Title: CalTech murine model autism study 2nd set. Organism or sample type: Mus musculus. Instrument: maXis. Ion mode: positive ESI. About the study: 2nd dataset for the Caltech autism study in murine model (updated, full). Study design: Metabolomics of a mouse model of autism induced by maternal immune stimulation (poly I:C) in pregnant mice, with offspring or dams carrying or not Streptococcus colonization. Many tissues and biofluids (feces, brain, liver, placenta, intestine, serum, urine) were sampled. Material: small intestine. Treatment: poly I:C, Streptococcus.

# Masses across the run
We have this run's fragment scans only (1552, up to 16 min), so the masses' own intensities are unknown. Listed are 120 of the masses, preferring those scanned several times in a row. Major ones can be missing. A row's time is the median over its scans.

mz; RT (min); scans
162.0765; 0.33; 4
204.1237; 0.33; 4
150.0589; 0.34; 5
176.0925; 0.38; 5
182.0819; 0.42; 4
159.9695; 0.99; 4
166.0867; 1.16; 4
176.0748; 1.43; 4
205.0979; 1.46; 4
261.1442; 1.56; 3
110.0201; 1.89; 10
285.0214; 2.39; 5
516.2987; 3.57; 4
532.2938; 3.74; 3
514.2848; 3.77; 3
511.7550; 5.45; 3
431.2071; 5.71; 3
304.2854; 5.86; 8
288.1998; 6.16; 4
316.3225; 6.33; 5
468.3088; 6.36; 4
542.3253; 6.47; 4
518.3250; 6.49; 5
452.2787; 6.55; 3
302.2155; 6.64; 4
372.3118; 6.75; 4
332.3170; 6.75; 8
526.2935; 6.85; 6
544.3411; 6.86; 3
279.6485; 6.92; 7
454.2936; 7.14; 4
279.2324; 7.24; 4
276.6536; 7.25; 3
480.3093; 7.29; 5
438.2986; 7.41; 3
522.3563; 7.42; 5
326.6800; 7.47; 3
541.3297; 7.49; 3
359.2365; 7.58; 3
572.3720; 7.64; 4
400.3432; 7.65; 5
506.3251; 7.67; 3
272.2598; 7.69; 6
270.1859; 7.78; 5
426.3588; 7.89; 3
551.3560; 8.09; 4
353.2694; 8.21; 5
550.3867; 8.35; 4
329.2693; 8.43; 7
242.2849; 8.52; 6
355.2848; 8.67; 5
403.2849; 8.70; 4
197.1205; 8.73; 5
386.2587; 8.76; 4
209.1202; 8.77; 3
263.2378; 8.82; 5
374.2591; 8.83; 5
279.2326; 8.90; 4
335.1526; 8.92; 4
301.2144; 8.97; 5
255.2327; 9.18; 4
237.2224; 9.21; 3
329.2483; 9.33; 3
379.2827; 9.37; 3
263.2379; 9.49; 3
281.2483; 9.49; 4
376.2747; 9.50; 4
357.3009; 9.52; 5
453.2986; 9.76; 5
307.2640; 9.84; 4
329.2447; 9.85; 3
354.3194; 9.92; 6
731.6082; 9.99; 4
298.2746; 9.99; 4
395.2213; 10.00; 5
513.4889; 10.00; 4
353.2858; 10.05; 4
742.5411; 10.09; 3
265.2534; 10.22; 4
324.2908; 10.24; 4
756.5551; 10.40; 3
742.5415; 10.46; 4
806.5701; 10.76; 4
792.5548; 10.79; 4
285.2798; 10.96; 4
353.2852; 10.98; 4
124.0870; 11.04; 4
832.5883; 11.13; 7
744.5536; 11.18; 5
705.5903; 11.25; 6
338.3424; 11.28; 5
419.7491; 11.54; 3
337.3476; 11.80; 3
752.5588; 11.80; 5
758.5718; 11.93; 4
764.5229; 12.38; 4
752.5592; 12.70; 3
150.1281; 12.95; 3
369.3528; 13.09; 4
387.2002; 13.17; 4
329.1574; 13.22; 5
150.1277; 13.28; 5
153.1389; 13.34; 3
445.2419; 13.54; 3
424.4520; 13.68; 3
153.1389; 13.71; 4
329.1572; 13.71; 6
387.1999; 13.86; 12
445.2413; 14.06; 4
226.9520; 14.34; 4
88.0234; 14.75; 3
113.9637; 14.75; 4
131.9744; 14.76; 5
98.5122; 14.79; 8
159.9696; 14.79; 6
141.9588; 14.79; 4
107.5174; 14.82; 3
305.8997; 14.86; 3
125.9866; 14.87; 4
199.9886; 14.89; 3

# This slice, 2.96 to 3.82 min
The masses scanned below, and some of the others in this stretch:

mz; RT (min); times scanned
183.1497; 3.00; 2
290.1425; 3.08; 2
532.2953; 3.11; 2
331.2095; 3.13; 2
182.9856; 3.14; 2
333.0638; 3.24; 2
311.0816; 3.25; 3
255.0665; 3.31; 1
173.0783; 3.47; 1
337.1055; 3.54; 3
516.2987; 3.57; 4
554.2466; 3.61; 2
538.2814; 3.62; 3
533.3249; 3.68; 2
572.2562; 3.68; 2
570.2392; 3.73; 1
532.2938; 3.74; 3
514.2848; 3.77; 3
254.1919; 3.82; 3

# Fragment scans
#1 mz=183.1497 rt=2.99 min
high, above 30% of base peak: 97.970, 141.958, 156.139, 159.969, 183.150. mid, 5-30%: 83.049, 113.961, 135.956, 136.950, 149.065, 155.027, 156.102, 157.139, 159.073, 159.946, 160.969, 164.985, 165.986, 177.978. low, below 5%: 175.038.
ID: C10H19N2O+; most likely C10H18N2O as [M+H]+. No structure assigned. Much of the strong signal is not assigned to this ion.

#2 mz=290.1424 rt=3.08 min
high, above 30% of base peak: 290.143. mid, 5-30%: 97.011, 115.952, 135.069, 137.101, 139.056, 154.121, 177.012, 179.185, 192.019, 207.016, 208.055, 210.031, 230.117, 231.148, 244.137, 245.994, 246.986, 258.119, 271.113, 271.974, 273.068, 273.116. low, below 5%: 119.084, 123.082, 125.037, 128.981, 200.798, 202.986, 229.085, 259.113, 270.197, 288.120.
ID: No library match. No confident formula. Neutral losses: NH3 to 273.116, CH2O2 to 244.137.

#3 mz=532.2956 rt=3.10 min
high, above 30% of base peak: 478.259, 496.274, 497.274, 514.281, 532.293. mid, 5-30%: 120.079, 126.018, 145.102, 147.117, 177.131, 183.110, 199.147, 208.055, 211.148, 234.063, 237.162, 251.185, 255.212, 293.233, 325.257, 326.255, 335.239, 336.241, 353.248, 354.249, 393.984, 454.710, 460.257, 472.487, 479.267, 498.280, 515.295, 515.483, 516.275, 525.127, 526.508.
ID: C26H46NO8S+; most likely C26H45NO8S as [M+H]+. No structure assigned. Class: Steroids and steroid derivatives.
Assigned peaks:
532.293 precursor
516.275 C26H44O8S+•
515.295 C26H45NO7S+•
514.281 C26H44NO7S+
496.274 C26H42NO6S+
479.267 C23H43O8S+
353.248 C24H33O2+
325.257 C20H37OS+
293.233 C15H33O5+
255.212 C19H27+
251.185 C12H27O5+
237.162 C18H21+
211.148 C16H19+
208.055 C11H12O2S+•
177.131 C9H21OS+
147.117 C11H15+
145.102 C11H13+

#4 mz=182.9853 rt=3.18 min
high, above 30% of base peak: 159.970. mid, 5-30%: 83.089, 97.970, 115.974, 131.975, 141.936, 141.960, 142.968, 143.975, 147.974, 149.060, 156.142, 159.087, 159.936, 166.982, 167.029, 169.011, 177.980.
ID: Reads as inorganic or metal-containing ion. A better scan would help confirm this.

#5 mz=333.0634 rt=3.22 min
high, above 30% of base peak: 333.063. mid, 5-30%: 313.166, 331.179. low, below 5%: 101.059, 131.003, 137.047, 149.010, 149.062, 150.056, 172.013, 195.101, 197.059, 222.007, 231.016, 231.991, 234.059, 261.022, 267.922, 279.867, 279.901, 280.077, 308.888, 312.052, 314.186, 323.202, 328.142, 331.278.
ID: Best ion formula, uncertain: C12H14N4NaO4S+. Another ion of the same compound would help confirm this.

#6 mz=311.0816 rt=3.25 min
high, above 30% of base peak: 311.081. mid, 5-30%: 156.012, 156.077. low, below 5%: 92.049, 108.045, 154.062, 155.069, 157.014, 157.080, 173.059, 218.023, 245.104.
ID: C12H14N4O4S, seen as [M+H]+. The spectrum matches Sulfadimethoxine, O=S(=O)(Nc1cc(OC)nc(OC)n1)c1ccc(N)cc1 (MSI level 2). The isomer Sulfadoxine (COc1ncnc(NS(=O)(=O)c2ccc(N)cc2)c1OC) fits about as well. Belongs to Benzene and substituted derivatives.
Assigned peaks:
311.081 precursor
245.104 C12H13N4O2+
218.023 C6H8N3O4S+
156.077 C6H10N3O2+
156.012 C6H6NO2S+
154.062 C6H8N3O2+
108.045 C6H6NO+
92.049 C6H6N+

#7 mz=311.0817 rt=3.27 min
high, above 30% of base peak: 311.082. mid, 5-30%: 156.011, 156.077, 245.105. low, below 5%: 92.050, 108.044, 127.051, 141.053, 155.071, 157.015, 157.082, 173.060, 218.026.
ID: Composition C12H15N4O4S+; not identified further. Class: Benzene and substituted derivatives.
Assigned peaks:
311.082 precursor
245.105 C12H13N4O2+
218.026 C11H8NO2S+
156.077 C6H10N3O2+
156.011 C6H6NO2S+
155.071 C8H11O3+
127.051 C5H7N2O2+
108.044 C6H6NO+
92.050 C6H6N+

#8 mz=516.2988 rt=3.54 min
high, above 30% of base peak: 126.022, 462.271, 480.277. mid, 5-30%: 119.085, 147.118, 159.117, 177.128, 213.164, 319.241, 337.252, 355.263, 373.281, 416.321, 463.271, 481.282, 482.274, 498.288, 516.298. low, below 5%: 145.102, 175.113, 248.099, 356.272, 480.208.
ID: [M+H]+ of C26H45NO7S. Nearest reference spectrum taurohyocholic acid, CC(CCC(=O)NCCS(=O)(=O)O)C1CCC2C3C(O)C(O)C4CC(O)CCC4(C)C3CCC12C; the fit is partial, so an isomer is as likely. Compound class: Lipids and lipid-like molecules > Steroids and steroid derivatives.
Assigned peaks:
516.298 precursor
498.288 C26H44NO6S+
480.277 C26H42NO5S+
463.271 C23H43O7S+
462.271 C26H40NO4S+
355.263 C24H35O2+
337.252 C24H33O+
319.241 C24H31+
126.022 C2H8NO3S+

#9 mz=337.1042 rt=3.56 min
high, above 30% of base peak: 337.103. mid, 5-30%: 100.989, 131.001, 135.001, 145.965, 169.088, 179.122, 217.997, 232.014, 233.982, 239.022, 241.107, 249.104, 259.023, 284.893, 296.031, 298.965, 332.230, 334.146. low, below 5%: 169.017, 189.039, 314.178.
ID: Best ion formula, uncertain: C18H18NaO5+. Another ion of the same compound would help confirm this.

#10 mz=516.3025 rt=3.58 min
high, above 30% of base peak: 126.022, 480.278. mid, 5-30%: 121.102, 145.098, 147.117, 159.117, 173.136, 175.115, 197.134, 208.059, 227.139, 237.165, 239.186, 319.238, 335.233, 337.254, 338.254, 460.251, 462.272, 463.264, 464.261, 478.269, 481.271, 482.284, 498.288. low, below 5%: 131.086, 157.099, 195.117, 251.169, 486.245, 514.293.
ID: Likely taurohyocholic acid, CC(CCC(=O)NCCS(=O)(=O)O)C1CCC2C3C(O)C(O)C4CC(O)CCC4(C)C3CCC12C or a close isomer (C26H45NO7S, [M+H]+). Class: Steroids and steroid derivatives.
Assigned peaks:
498.288 C26H44NO6S+
480.278 C26H42NO5S+
338.254 C16H36NO6+
337.254 C24H33O+
251.169 C12H27O3S+
237.165 C18H21+
195.117 C15H15+
175.115 C9H19OS+
173.136 C10H21S+
159.117 C12H15+
147.117 C11H15+
131.086 C10H11+
126.022 C2H8NO3S+
121.102 C9H13+
Possible structures for C26H45NO7S [M+H]+ (probability):
taurohyocholic acid, CC(CCC(=O)NCCS(=O)(=O)O)C1CCC2C3C(O)C(O)C4CC(O)CCC4(C)C3CCC12C, p=0.32
CC(CCC(=O)NCCS(=O)(=O)O)C1CCC2C3(O)CCC4CC(O)CCC4(C)C3CC(O)C12C, p=0.04
CC(CCC(=O)NCCS(=O)(=O)O)C1CCC2(O)C3C(O)CC4CC(O)CCC4(C)C3CCC12C, p=0.04
none of these, p=0.60

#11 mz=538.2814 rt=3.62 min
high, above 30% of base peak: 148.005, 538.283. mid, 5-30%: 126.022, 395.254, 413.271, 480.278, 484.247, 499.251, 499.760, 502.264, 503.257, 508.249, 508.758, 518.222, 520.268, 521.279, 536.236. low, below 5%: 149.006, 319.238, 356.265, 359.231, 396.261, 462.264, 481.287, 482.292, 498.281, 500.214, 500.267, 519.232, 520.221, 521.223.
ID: Comes out with scan 10, and together they fit one molecule, C26H45NO7S, as [M+H]+ there and [M+Na]+ here. The ion is then C26H45NNaO7S+.
Assigned peaks:
538.283 precursor
521.279 C26H44NNaO6S+•
520.268 C26H43NNaO6S+
508.249 C25H41NaO7S+•
462.264 C24H41NNaO4S+
148.005 C2H7NNaO3S+
126.022 C2H8NO3S+

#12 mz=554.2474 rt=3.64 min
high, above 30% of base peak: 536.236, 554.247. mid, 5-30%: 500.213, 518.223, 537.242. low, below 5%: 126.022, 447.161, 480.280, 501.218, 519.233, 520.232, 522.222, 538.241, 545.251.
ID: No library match. No confident formula. Neutral losses: H2O to 536.236, 3 H2O to 500.213.

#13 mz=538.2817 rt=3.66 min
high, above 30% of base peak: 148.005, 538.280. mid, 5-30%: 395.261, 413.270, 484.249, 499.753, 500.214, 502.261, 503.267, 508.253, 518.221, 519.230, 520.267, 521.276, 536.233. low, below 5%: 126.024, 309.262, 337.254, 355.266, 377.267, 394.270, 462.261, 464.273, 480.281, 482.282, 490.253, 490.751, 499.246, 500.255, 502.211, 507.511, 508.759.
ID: Elutes with scan 10, and together they fit one molecule, C26H45NO7S, as [M+H]+ there and [M+Na]+ here. The ion is then C26H45NNaO7S+.
Assigned peaks:
538.280 precursor
521.276 C26H44NNaO6S+•
480.281 C26H42NO5S+
413.270 C21H42NaO4S+
309.262 C20H37S+
148.005 C2H7NNaO3S+

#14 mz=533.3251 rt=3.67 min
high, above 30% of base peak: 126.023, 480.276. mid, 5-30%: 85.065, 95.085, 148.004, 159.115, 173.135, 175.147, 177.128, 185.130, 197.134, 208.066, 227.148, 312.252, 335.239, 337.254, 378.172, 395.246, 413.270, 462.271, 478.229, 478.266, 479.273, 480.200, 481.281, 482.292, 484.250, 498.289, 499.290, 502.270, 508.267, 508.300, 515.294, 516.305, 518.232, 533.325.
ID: [M+NH4]+ of C26H45NO7S; a weak lead is Taurocholic acid, CC(CCC(=O)NCCS(=O)(=O)O)C1CCC2C3C(O)CC4CC(O)CCC4(C)C3CC(O)C12C or something close to it. Class: Steroids and steroid derivatives.
Assigned peaks:
533.325 precursor
498.289 C26H44NO6S+
480.276 C26H42NO5S+
479.273 C26H41NO5S+•
395.246 C19H39O6S+
312.252 C18H34NO3+
227.148 C13H23OS+
208.066 C10H12N2OS+•
197.134 C15H17+
177.128 C12H17O+
175.147 C13H19+
173.135 C10H21S+
95.085 C7H11+
85.065 C5H9O+

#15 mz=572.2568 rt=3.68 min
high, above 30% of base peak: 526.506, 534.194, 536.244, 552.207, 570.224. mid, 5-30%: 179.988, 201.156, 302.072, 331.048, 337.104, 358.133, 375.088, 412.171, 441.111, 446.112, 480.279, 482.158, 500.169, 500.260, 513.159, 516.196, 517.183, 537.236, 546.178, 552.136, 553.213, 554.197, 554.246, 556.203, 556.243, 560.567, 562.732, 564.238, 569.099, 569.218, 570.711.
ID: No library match. No confident formula. Neutral losses: H2O to 554.246, C4H8 to 516.196.

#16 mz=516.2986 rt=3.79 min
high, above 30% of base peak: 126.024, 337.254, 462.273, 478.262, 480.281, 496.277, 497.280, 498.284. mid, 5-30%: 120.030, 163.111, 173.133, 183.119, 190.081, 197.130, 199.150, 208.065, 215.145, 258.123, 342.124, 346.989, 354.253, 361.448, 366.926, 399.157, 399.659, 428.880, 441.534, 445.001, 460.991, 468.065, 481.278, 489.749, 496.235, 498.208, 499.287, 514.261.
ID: Best ion formula, uncertain: C26H46NO7S+.

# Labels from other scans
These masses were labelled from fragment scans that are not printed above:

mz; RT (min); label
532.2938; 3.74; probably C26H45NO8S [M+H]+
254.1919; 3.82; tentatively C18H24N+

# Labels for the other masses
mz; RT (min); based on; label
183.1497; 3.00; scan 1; probably C10H18N2O [M+H]+ (the spectrum may be mixed)
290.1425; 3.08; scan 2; no label
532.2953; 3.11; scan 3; probably C26H45NO8S [M+H]+
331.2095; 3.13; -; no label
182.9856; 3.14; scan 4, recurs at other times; probably an inorganic or metal-containing ion (perhaps background, or a peak's tail)
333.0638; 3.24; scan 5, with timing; probably [M+Na]+ of the molecule that gives 311.0816 (putatively Sulfadimethoxine or an isomer), often an added standard
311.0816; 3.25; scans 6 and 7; putatively Sulfadimethoxine or an isomer, C12H14N4O4S [M+H]+, often an added standard
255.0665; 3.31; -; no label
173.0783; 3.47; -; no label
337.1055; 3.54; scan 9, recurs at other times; tentatively C18H18NaO5+ (perhaps background, or a peak's tail)
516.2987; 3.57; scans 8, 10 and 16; likely taurohyocholic acid or an isomer, C26H45NO7S [M+H]+
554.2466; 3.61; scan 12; no label
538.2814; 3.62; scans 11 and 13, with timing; probably [M+Na]+ of the molecule that gives 516.2987 (likely taurohyocholic acid or an isomer)
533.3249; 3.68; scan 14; tentatively Taurocholic acid or an isomer, C26H45NO7S [M+NH4]+
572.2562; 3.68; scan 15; no label
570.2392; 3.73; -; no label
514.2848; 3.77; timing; probably [M+H-H2O]+ of the molecule that gives 532.2938 (C26H45NO8S)

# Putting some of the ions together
- At 3.25 min, 2 masses probably come from one molecule, putatively Sulfadimethoxine or an isomer (C12H14N4O4S), often an added standard: 311.0816 [M+H]+ and 333.0638 [M+Na]+.
- At 3.57 min, 2 masses probably come from one molecule, likely taurohyocholic acid or an isomer (C26H45NO7S): 516.2987 [M+H]+ and 538.2814 [M+Na]+.
- At 3.74 min, 2 masses probably come from one molecule, C26H45NO8S: 532.2938 [M+H]+ and 514.2848 [M+H-H2O]+.